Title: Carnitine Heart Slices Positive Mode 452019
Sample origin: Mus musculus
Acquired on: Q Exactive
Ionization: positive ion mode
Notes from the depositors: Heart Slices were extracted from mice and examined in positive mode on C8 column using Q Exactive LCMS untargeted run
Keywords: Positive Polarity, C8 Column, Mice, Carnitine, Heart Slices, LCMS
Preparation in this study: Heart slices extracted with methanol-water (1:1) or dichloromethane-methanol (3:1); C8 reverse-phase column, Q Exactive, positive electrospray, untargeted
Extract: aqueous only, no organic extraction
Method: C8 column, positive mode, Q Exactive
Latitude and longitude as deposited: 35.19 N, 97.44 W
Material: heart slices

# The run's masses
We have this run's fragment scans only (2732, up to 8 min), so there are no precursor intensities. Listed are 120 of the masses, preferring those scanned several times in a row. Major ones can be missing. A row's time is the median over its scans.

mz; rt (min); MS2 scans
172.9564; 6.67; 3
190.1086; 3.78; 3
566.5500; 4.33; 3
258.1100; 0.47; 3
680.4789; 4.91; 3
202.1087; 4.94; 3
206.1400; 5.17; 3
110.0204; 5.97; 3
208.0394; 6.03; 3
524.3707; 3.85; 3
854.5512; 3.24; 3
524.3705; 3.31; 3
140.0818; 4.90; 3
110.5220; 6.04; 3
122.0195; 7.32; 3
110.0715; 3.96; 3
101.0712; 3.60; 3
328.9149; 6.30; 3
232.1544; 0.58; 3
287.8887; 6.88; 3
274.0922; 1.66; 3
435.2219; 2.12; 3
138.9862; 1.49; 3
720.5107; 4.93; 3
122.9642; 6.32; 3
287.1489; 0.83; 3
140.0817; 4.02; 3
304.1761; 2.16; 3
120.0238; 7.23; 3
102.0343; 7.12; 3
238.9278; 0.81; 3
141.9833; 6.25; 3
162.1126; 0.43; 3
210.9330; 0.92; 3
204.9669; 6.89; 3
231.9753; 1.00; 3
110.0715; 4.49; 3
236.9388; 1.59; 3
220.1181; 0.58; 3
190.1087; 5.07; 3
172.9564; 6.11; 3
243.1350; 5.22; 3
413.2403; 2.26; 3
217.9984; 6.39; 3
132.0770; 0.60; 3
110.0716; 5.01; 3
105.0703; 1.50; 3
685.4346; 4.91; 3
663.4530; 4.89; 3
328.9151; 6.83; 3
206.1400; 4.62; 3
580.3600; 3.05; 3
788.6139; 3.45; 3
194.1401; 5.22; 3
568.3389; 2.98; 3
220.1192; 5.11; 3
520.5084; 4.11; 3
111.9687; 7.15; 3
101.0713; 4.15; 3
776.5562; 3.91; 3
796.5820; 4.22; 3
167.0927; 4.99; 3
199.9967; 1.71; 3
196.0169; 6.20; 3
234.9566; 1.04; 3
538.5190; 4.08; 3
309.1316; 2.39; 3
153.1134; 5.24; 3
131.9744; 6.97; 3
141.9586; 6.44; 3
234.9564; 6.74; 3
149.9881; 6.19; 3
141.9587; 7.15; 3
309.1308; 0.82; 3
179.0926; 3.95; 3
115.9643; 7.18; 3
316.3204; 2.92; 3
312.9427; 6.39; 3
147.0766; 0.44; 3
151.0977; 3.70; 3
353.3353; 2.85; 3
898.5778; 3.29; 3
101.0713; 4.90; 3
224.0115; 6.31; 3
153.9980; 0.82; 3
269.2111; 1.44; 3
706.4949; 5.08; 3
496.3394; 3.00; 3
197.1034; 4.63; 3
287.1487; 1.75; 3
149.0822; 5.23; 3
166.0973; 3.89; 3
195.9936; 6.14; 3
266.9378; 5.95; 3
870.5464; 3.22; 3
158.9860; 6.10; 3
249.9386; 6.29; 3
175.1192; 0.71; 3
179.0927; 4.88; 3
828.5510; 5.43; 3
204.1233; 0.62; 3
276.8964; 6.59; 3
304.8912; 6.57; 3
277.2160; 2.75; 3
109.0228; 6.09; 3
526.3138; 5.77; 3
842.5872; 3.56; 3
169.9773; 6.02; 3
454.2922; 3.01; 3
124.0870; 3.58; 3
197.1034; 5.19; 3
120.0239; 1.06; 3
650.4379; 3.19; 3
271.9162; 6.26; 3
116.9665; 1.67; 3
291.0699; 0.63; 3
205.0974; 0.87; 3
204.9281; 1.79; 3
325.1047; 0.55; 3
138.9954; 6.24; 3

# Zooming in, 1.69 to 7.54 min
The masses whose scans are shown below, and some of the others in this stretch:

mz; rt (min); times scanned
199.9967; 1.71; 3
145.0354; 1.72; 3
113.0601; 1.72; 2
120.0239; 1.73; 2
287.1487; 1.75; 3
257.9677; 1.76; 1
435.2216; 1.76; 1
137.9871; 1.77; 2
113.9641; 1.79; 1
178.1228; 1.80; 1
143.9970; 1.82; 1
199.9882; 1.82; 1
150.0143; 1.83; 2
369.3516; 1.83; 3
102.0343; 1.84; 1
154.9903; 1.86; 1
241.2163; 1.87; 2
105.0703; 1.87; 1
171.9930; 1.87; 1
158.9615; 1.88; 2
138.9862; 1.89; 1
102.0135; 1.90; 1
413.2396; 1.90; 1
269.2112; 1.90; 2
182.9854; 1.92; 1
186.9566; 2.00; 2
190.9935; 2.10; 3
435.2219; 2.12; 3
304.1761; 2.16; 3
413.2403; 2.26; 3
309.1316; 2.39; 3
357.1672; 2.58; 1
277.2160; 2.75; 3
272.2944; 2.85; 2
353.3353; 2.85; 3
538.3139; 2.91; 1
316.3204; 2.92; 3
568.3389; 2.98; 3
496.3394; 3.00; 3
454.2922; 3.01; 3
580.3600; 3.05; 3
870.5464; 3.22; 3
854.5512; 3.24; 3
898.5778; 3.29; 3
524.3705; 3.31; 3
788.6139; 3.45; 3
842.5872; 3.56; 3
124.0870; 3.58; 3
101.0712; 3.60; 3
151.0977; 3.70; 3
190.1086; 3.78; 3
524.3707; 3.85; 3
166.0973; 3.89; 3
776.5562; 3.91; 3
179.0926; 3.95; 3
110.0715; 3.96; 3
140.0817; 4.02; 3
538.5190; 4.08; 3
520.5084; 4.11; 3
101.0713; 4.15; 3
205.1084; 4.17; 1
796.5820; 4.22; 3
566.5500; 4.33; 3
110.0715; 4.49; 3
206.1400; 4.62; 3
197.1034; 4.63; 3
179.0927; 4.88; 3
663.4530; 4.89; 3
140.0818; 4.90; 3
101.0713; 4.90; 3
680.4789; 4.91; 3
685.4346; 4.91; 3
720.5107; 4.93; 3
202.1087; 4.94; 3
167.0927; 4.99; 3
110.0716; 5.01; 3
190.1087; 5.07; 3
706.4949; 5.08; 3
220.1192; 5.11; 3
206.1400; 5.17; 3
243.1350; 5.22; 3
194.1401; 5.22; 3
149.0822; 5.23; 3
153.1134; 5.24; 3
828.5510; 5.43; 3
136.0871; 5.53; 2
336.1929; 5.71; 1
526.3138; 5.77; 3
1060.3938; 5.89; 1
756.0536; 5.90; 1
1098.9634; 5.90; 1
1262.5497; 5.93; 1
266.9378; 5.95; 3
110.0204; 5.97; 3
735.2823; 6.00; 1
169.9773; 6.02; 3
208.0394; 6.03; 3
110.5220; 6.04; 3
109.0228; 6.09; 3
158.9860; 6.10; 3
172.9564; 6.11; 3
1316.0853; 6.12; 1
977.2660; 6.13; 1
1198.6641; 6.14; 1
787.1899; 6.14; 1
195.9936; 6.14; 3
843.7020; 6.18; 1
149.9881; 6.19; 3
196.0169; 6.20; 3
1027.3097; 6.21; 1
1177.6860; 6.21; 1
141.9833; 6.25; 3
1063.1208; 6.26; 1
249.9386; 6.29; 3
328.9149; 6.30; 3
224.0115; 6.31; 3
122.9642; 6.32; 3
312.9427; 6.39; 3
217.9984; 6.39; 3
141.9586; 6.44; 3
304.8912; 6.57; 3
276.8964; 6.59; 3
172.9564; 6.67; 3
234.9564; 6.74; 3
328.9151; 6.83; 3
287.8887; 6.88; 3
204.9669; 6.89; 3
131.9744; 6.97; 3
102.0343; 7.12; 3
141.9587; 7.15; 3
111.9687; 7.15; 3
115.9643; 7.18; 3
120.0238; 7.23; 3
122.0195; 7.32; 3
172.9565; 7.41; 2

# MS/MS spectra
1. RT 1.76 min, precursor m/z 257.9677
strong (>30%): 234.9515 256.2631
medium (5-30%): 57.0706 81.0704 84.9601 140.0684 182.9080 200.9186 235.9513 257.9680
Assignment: Small ions: 57.0706 C4H9+.

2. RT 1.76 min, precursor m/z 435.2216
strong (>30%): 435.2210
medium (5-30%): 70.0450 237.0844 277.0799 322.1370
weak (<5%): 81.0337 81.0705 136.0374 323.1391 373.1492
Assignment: Small ions: 81.0705 C6H9+, 81.0337 C5H5O+.

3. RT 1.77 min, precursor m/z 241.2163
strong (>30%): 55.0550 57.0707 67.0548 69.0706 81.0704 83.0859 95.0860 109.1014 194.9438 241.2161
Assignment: A weak lead: FA 15:1, C15H28O2, [M+H]+. Estimated probability 0.58.
Peak assignments:
241.2161 precursor
109.1014 C8H13+
95.0860 C7H11+
83.0859 C6H11+
81.0704 C6H9+
69.0706 C5H9+
67.0548 C5H7+
57.0707 C4H9+
55.0550 C4H7+

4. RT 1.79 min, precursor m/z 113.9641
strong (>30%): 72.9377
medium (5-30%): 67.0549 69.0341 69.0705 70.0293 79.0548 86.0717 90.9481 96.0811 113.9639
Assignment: Likely iron adduct ion: FeC2H4NO+. A better scan would help confirm this. Estimated probability 0.95.

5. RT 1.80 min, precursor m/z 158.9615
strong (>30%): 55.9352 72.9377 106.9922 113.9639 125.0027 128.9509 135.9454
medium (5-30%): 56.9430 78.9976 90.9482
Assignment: Likely salt cluster ion. Estimated probability 0.80.

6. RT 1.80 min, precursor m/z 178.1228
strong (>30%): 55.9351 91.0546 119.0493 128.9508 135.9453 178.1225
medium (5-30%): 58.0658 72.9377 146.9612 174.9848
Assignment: Best ion formula, uncertain: C11H16NO+. A better scan would help confirm this. Much of the strong signal is not assigned to this ion.

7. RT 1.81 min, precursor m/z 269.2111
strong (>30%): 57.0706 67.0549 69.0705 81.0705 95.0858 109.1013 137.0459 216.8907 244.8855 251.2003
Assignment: Composition C16H29O3+; not identified further. Estimated probability 0.97.
Peak assignments:
251.2003 C16H27O2+ loss of H2O
109.1013 C8H13+
95.0858 C7H11+
81.0705 C6H9+
69.0705 C5H9+
67.0549 C5H7+
57.0706 C4H9+

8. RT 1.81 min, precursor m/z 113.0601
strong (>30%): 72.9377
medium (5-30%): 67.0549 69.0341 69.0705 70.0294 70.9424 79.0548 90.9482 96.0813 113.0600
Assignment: Composition C6H9O2+; not identified further. Possibly formed in the source. Much of the strong signal is not assigned to this ion.

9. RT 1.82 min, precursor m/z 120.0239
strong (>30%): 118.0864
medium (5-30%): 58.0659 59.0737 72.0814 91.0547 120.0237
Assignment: Unassigned.

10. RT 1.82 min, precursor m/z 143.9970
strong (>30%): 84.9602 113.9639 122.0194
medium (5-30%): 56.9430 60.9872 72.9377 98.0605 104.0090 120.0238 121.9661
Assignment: Likely inorganic or metal-containing ion. A better scan would help confirm this. Estimated probability 0.78.

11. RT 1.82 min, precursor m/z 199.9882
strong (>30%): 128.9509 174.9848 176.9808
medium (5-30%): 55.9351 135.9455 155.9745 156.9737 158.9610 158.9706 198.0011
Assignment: Likely inorganic or metal-containing ion. Estimated probability 0.80.

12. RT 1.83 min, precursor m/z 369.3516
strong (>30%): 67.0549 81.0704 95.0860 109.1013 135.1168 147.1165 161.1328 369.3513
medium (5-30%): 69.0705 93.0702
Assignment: Small ions: 161.1328 C12H17+, 135.1168 C10H15+, 109.1013 C8H13+, 95.0860 C7H11+, 93.0702 C7H9+, 81.0704 C6H9+, 69.0705 C5H9+, 67.0549 C5H7+.

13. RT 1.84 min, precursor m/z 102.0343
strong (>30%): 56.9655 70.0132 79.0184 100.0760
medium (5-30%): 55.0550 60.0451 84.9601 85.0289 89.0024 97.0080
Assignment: Not annotated.

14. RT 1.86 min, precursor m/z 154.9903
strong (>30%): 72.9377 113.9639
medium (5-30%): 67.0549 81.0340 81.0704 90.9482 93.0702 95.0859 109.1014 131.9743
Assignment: Likely iron adduct ion: FeC4H7N2O+. Estimated probability 0.94.

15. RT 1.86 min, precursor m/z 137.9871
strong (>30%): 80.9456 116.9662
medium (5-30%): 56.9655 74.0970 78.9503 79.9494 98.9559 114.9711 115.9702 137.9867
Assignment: Likely inorganic or metal-containing ion. A better scan would help confirm this. Estimated probability 0.78.

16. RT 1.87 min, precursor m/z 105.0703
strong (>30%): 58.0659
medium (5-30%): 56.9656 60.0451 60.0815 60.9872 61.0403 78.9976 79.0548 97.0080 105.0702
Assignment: Best ion formula, uncertain: C8H9+. Possibly formed in the source.

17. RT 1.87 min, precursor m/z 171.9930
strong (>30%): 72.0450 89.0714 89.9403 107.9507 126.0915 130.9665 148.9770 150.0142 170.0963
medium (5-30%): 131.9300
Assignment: Likely inorganic or metal-containing ion. A better scan would help confirm this. Estimated probability 0.78.

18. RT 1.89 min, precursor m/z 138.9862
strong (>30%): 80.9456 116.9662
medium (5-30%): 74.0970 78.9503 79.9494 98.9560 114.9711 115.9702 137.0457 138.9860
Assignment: Likely inorganic or metal-containing ion. Estimated probability 0.80.

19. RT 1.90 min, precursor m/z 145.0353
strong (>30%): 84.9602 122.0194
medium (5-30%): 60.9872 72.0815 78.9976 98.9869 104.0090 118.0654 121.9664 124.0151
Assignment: Unassigned.

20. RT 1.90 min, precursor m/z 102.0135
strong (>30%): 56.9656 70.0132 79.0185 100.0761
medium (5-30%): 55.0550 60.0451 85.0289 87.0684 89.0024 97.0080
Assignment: Not annotated.

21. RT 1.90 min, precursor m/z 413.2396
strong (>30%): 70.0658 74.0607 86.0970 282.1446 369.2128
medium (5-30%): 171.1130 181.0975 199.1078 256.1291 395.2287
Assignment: Best ion formula, uncertain: C19H33N4O6+. Estimated probability 0.59.
Peak assignments:
395.2287 C19H31N4O5+ loss of H2O
369.2128 C17H29N4O5+ loss of C2H4O
282.1446 C13H20N3O4+
256.1291 C11H18N3O4+
199.1078 C9H15N2O3+
181.0975 C9H13N2O2+
171.1130 C8H15N2O2+
86.0970 C5H12N+
74.0607 C3H8NO+
70.0658 C4H8N+

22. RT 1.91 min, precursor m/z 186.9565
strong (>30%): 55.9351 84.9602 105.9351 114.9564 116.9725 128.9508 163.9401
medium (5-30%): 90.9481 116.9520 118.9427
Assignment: Likely inorganic or metal-containing ion. Estimated probability 0.80.

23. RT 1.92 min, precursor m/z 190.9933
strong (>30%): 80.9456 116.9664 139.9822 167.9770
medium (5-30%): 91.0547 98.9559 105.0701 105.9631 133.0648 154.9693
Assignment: Likely inorganic or metal-containing ion. Estimated probability 0.80.

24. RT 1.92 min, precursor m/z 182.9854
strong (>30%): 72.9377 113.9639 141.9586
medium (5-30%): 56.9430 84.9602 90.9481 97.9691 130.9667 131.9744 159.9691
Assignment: Likely inorganic or metal-containing ion. Estimated probability 0.80.

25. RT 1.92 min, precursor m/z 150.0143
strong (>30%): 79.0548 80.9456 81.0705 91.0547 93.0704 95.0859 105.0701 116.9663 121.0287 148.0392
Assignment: No confident match or formula.

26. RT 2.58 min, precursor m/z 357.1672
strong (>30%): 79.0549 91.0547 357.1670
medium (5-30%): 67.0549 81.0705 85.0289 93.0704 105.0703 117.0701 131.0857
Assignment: Small ions: 131.0857 C10H11+, 117.0701 C9H9+, 105.0703 C8H9+, 93.0704 C7H9+, 91.0547 C7H7+, 85.0289 C4H5O2+, 81.0705 C6H9+, 79.0549 C6H7+, 67.0549 C5H7+. Often a marker: 91.0547 (benzyl or tropylium); isomers are possible.

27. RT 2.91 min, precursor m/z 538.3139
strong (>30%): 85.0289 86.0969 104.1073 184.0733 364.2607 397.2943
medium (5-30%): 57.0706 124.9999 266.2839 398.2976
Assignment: Best ion formula, uncertain: C25H49NO9P+. Estimated probability 0.81. Likely class: Glycerophospholipids. A better scan would help confirm this.
Peak assignments:
397.2943 C23H41O5+
364.2607 C18H39NO4P+
266.2839 C18H36N+
184.0733 C5H15NO4P+
124.9999 C2H6O4P+
104.1073 C5H14NO+
86.0969 C5H12N+
85.0289 C4H5O2+
57.0706 C4H9+

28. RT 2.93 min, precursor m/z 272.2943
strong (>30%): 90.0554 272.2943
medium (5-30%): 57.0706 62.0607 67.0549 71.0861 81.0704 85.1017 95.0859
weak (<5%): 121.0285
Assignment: Best ion formula, uncertain: C17H38NO+. Estimated probability 0.58.
Peak assignments:
272.2943 precursor
95.0859 C7H11+
85.1017 C6H13+
81.0704 C6H9+
71.0861 C5H11+
67.0549 C5H7+
62.0607 C2H8NO+
57.0706 C4H9+
Ranked candidates for C17H37NO [M+H]+:
CCCCCCCCCCCCCC(C)NCCO (in silico) (0.11)
not listed (0.89)

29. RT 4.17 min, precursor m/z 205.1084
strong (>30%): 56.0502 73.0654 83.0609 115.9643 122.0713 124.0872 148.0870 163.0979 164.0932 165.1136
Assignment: Precursor loses C2H2O to 163.0979, C5H8O4 to 73.0654. Small ions: 148.0870 C8H10N3+, 124.0872 C6H10N3+, 122.0713 C6H8N3+, 83.0609 C4H7N2+, 73.0654 C4H9O+, 56.0502 C3H6N+.

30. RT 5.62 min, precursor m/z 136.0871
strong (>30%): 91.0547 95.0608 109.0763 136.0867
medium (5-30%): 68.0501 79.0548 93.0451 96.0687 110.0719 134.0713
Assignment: Best ion formula, uncertain: C7H10N3+. Estimated probability 0.87.
Peak assignments:
136.0867 precursor
110.0719 C5H8N3+ loss of C2H2
109.0763 C6H9N2+ loss of HCN
95.0608 C5H7N2+ loss of C2H3N
93.0451 C5H5N2+ loss of C2H5N
79.0548 C6H7+ loss of CH3N3
68.0501 C4H6N+ loss of C3H4N2

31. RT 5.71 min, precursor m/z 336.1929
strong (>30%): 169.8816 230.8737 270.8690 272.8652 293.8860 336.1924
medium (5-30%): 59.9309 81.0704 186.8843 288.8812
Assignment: Small ions: 81.0704 C6H9+.

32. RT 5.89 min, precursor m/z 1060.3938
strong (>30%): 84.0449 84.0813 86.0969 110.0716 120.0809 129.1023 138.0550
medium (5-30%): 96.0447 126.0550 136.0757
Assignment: Small ions: 120.0809 C8H10N+, 110.0716 C5H8N3+, 96.0447 C5H6NO+, 86.0969 C5H12N+, 84.0813 C5H10N+, 84.0449 C4H6NO+. Often a marker: 120.0809 (phenylalanine immonium), 110.0716 (histidine immonium), 84.0813 (lysine or pipecolate immonium); isomers are possible.

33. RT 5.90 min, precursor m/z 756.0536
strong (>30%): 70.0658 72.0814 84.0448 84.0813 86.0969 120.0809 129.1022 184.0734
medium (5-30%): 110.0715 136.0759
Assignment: Small ions: 120.0809 C8H10N+, 110.0715 C5H8N3+, 86.0969 C5H12N+, 84.0813 C5H10N+, 84.0448 C4H6NO+, 72.0814 C4H10N+, 70.0658 C4H8N+. Often a marker: 120.0809 (phenylalanine immonium), 110.0715 (histidine immonium), 84.0813 (lysine or pipecolate immonium); isomers are possible.

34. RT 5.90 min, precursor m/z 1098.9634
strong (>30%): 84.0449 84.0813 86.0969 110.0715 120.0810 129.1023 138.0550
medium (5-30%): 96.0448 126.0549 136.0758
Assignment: Small ions: 120.0810 C8H10N+, 110.0715 C5H8N3+, 96.0448 C5H6NO+, 86.0969 C5H12N+, 84.0813 C5H10N+, 84.0449 C4H6NO+. Often a marker: 120.0810 (phenylalanine immonium), 110.0715 (histidine immonium), 86.0969 (leucine or isoleucine immonium); isomers are possible.

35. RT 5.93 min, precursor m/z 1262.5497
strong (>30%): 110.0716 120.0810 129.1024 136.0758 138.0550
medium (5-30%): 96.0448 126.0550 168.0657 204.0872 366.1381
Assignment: Small ions: 120.0810 C8H10N+, 110.0716 C5H8N3+, 96.0448 C5H6NO+. Often a marker: 120.0810 (phenylalanine immonium), 110.0716 (histidine immonium); isomers are possible.

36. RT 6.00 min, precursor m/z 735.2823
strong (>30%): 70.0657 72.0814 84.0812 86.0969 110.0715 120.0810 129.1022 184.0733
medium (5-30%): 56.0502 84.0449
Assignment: Small ions: 120.0810 C8H10N+, 110.0715 C5H8N3+, 86.0969 C5H12N+, 84.0812 C5H10N+, 84.0449 C4H6NO+, 72.0814 C4H10N+, 70.0657 C4H8N+, 56.0502 C3H6N+. Often a marker: 120.0810 (phenylalanine immonium), 110.0715 (histidine immonium), 84.0812 (lysine or pipecolate immonium); isomers are possible.

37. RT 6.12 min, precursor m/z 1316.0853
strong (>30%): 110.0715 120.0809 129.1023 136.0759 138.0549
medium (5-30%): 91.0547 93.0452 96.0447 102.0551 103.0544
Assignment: Small ions: 120.0809 C8H10N+, 110.0715 C5H8N3+, 103.0544 C8H7+, 102.0551 C4H8NO2+, 96.0447 C5H6NO+, 93.0452 C5H5N2+, 91.0547 C7H7+. Often a marker: 120.0809 (phenylalanine immonium), 110.0715 (histidine immonium), 91.0547 (benzyl or tropylium); isomers are possible.

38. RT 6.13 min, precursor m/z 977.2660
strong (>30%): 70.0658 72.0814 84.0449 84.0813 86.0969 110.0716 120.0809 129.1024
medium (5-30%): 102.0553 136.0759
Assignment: Small ions: 120.0809 C8H10N+, 110.0716 C5H8N3+, 102.0553 C4H8NO2+, 86.0969 C5H12N+, 84.0813 C5H10N+, 84.0449 C4H6NO+, 72.0814 C4H10N+, 70.0658 C4H8N+. Often a marker: 120.0809 (phenylalanine immonium), 110.0716 (histidine immonium), 86.0969 (leucine or isoleucine immonium); isomers are possible.

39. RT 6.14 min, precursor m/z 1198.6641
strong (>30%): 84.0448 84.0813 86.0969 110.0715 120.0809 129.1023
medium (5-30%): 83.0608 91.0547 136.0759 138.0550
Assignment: Small ions: 120.0809 C8H10N+, 110.0715 C5H8N3+, 91.0547 C7H7+, 86.0969 C5H12N+, 84.0813 C5H10N+, 84.0448 C4H6NO+, 83.0608 C4H7N2+. Often a marker: 120.0809 (phenylalanine immonium), 110.0715 (histidine immonium), 86.0969 (leucine or isoleucine immonium); isomers are possible.

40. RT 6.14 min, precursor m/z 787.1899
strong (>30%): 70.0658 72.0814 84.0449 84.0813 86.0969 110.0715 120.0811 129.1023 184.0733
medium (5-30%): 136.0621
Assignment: Small ions: 136.0621 C5H6N5+, 120.0811 C8H10N+, 110.0715 C5H8N3+, 86.0969 C5H12N+, 84.0813 C5H10N+, 84.0449 C4H6NO+, 72.0814 C4H10N+, 70.0658 C4H8N+. Often a marker: 136.0621 (protonated adenine), 120.0811 (phenylalanine immonium), 110.0715 (histidine immonium); isomers are possible.

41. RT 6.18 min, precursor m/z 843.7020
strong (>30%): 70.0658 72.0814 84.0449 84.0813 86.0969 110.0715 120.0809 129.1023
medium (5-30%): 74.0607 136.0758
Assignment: Small ions: 120.0809 C8H10N+, 110.0715 C5H8N3+, 86.0969 C5H12N+, 84.0813 C5H10N+, 84.0449 C4H6NO+, 74.0607 C3H8NO+, 72.0814 C4H10N+, 70.0658 C4H8N+. Often a marker: 120.0809 (phenylalanine immonium), 110.0715 (histidine immonium), 86.0969 (leucine or isoleucine immonium); isomers are possible.

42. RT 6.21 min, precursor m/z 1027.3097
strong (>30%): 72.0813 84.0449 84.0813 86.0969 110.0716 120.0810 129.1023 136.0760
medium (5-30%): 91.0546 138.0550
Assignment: Small ions: 136.0760 C8H10NO+, 120.0810 C8H10N+, 110.0716 C5H8N3+, 91.0546 C7H7+, 86.0969 C5H12N+, 84.0813 C5H10N+, 84.0449 C4H6NO+, 72.0813 C4H10N+. Often a marker: 136.0760 (tyrosine immonium), 120.0810 (phenylalanine immonium), 110.0716 (histidine immonium); isomers are possible.

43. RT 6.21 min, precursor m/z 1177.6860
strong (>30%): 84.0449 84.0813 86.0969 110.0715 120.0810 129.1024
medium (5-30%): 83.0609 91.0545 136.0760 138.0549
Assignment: Small ions: 136.0760 C8H10NO+, 120.0810 C8H10N+, 110.0715 C5H8N3+, 91.0545 C7H7+, 86.0969 C5H12N+, 84.0813 C5H10N+, 84.0449 C4H6NO+, 83.0609 C4H7N2+. Often a marker: 136.0760 (tyrosine immonium), 120.0810 (phenylalanine immonium), 110.0715 (histidine immonium); isomers are possible.

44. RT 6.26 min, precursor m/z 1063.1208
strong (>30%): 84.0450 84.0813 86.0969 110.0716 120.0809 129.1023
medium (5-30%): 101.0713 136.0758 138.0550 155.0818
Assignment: Small ions: 155.0818 C7H11N2O2+, 120.0809 C8H10N+, 110.0716 C5H8N3+, 101.0713 C4H9N2O+, 86.0969 C5H12N+, 84.0813 C5H10N+, 84.0450 C4H6NO+. Often a marker: 120.0809 (phenylalanine immonium), 110.0716 (histidine immonium), 86.0969 (leucine or isoleucine immonium); isomers are possible.

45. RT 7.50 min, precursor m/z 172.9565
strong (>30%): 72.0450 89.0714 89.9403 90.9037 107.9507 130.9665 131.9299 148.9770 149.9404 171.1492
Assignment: Likely inorganic or metal-containing ion. Estimated probability 0.80.

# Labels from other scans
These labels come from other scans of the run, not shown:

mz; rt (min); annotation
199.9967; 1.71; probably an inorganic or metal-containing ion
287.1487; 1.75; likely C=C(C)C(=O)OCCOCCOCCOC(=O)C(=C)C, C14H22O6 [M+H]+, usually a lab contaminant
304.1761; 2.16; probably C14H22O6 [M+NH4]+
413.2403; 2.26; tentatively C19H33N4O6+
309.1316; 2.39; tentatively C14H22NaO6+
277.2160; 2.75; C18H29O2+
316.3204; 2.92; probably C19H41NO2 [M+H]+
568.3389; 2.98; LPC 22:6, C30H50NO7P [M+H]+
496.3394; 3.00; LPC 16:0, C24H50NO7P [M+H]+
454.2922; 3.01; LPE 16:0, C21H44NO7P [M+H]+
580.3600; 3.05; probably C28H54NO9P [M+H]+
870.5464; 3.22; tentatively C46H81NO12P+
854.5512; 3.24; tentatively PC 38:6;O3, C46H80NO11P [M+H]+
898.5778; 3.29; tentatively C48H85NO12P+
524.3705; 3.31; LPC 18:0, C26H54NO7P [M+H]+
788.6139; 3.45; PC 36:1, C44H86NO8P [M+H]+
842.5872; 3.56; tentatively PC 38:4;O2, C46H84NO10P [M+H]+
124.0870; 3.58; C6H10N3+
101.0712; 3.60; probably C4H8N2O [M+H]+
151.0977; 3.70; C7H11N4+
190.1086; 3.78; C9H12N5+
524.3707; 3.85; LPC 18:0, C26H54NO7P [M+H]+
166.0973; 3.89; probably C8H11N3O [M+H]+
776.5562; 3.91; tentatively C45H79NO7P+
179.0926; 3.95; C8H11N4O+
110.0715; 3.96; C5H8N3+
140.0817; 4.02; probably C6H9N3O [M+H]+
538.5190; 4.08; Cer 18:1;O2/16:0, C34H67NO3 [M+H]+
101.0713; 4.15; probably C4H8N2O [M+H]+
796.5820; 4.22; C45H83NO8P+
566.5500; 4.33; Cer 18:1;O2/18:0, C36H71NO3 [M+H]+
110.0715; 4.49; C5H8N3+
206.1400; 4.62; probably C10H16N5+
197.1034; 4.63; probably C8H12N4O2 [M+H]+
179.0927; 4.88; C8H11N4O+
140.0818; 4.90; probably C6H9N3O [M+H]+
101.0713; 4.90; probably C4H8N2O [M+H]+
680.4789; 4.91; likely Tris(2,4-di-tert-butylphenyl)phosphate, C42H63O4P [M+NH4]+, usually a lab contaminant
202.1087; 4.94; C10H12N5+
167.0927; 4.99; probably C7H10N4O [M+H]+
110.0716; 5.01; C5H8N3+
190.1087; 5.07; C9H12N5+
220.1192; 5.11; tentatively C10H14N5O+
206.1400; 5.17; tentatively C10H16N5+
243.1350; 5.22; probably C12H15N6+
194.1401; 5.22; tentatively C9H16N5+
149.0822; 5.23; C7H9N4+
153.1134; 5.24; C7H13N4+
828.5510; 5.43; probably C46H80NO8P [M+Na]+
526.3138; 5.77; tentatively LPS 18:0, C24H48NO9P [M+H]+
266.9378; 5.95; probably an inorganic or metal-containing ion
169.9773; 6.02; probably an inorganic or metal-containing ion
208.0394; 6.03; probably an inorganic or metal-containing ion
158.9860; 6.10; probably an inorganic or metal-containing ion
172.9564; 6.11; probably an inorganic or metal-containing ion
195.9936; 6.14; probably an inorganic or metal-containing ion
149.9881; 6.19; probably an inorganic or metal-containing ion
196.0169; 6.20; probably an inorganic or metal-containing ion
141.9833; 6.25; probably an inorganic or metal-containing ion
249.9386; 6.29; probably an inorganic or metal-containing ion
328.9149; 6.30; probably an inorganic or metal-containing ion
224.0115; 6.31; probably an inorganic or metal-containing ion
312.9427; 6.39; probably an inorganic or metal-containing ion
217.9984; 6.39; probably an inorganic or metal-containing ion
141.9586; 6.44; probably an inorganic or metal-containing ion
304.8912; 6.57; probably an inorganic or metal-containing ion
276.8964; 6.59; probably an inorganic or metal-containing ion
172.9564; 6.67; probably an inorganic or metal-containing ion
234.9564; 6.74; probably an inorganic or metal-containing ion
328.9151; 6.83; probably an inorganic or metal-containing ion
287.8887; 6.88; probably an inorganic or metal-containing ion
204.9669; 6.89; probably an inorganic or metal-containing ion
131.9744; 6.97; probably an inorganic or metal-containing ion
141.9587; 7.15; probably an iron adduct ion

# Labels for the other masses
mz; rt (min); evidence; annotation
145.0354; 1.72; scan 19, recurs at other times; unknown (perhaps background, or a peak's tail)
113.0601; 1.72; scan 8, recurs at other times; probably C6H9O2+ (the spectrum may be mixed) (perhaps background, or a peak's tail)
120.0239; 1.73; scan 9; unknown
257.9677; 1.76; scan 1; unknown
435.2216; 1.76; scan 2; unknown
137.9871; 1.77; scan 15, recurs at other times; probably an inorganic or metal-containing ion (perhaps background, or a peak's tail)
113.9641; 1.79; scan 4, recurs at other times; probably an iron adduct ion (perhaps background, or a peak's tail)
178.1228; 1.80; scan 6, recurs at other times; tentatively C11H16NO+ (the spectrum may be mixed) (perhaps background, or a peak's tail)
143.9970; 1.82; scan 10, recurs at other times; probably an inorganic or metal-containing ion (perhaps background, or a peak's tail)
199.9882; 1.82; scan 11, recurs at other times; probably an inorganic or metal-containing ion (perhaps background, or a peak's tail)
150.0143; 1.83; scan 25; unknown
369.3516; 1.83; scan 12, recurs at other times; unknown (perhaps background, or a peak's tail)
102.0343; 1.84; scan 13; unknown
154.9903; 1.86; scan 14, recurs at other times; probably an iron adduct ion (perhaps background, or a peak's tail)
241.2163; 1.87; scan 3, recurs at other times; tentatively FA 15:1, C15H28O2 [M+H]+ (perhaps background, or a peak's tail)
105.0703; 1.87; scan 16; tentatively C8H9+
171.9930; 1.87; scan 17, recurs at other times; probably an inorganic or metal-containing ion (perhaps background, or a peak's tail)
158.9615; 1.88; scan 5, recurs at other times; probably a salt cluster ion (perhaps background, or a peak's tail)
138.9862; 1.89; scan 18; probably an inorganic or metal-containing ion
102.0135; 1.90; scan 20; unknown
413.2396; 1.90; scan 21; tentatively C19H33N4O6+
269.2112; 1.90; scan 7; C16H29O3+
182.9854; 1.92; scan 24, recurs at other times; probably an inorganic or metal-containing ion (perhaps background, or a peak's tail)
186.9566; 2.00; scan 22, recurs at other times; probably an inorganic or metal-containing ion (perhaps background, or a peak's tail)
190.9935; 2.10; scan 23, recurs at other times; probably an inorganic or metal-containing ion (perhaps background, or a peak's tail)
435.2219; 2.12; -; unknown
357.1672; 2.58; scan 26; unknown
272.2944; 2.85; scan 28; tentatively C17H38NO+
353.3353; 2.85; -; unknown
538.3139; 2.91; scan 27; tentatively C25H49NO9P+
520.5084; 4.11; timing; probably [M+H-H2O]+ of the molecule that gives 538.5190 (Cer 18:1;O2/16:0)
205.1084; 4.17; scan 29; unknown
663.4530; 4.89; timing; probably [M+H]+ of the molecule that gives 680.4789 (likely Tris(2,4-di-tert-butylphenyl)phosphate), usually a lab contaminant
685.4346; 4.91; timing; probably [M+Na]+ of the molecule that gives 680.4789 (likely Tris(2,4-di-tert-butylphenyl)phosphate), usually a lab contaminant
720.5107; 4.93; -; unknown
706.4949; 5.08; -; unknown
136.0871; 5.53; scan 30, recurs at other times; tentatively C7H10N3+ (perhaps background, or a peak's tail)
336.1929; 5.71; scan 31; unknown
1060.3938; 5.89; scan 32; unknown
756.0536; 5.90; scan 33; unknown
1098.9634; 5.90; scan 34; unknown
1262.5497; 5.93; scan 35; unknown
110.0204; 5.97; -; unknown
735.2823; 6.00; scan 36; unknown
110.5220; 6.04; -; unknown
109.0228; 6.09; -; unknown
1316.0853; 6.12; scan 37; unknown
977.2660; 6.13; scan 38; unknown
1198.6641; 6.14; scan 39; unknown
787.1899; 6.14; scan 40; unknown
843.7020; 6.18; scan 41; unknown
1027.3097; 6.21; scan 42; unknown
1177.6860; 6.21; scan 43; unknown
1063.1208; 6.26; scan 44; unknown
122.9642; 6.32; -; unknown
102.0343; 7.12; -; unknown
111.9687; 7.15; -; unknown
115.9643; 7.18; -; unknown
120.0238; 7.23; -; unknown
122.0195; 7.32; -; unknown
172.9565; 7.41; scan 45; probably an inorganic or metal-containing ion

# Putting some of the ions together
- At 4.08 min, 2 masses probably come from one molecule, Cer 18:1;O2/16:0 (C34H67NO3): 538.5190 [M+H]+ and 520.5084 [M+H-H2O]+.
- At 4.91 min, 3 masses probably come from one molecule, likely Tris(2,4-di-tert-butylphenyl)phosphate (C42H63O4P), usually a lab contaminant: 680.4789 [M+NH4]+, 663.4530 [M+H]+ and 685.4346 [M+Na]+.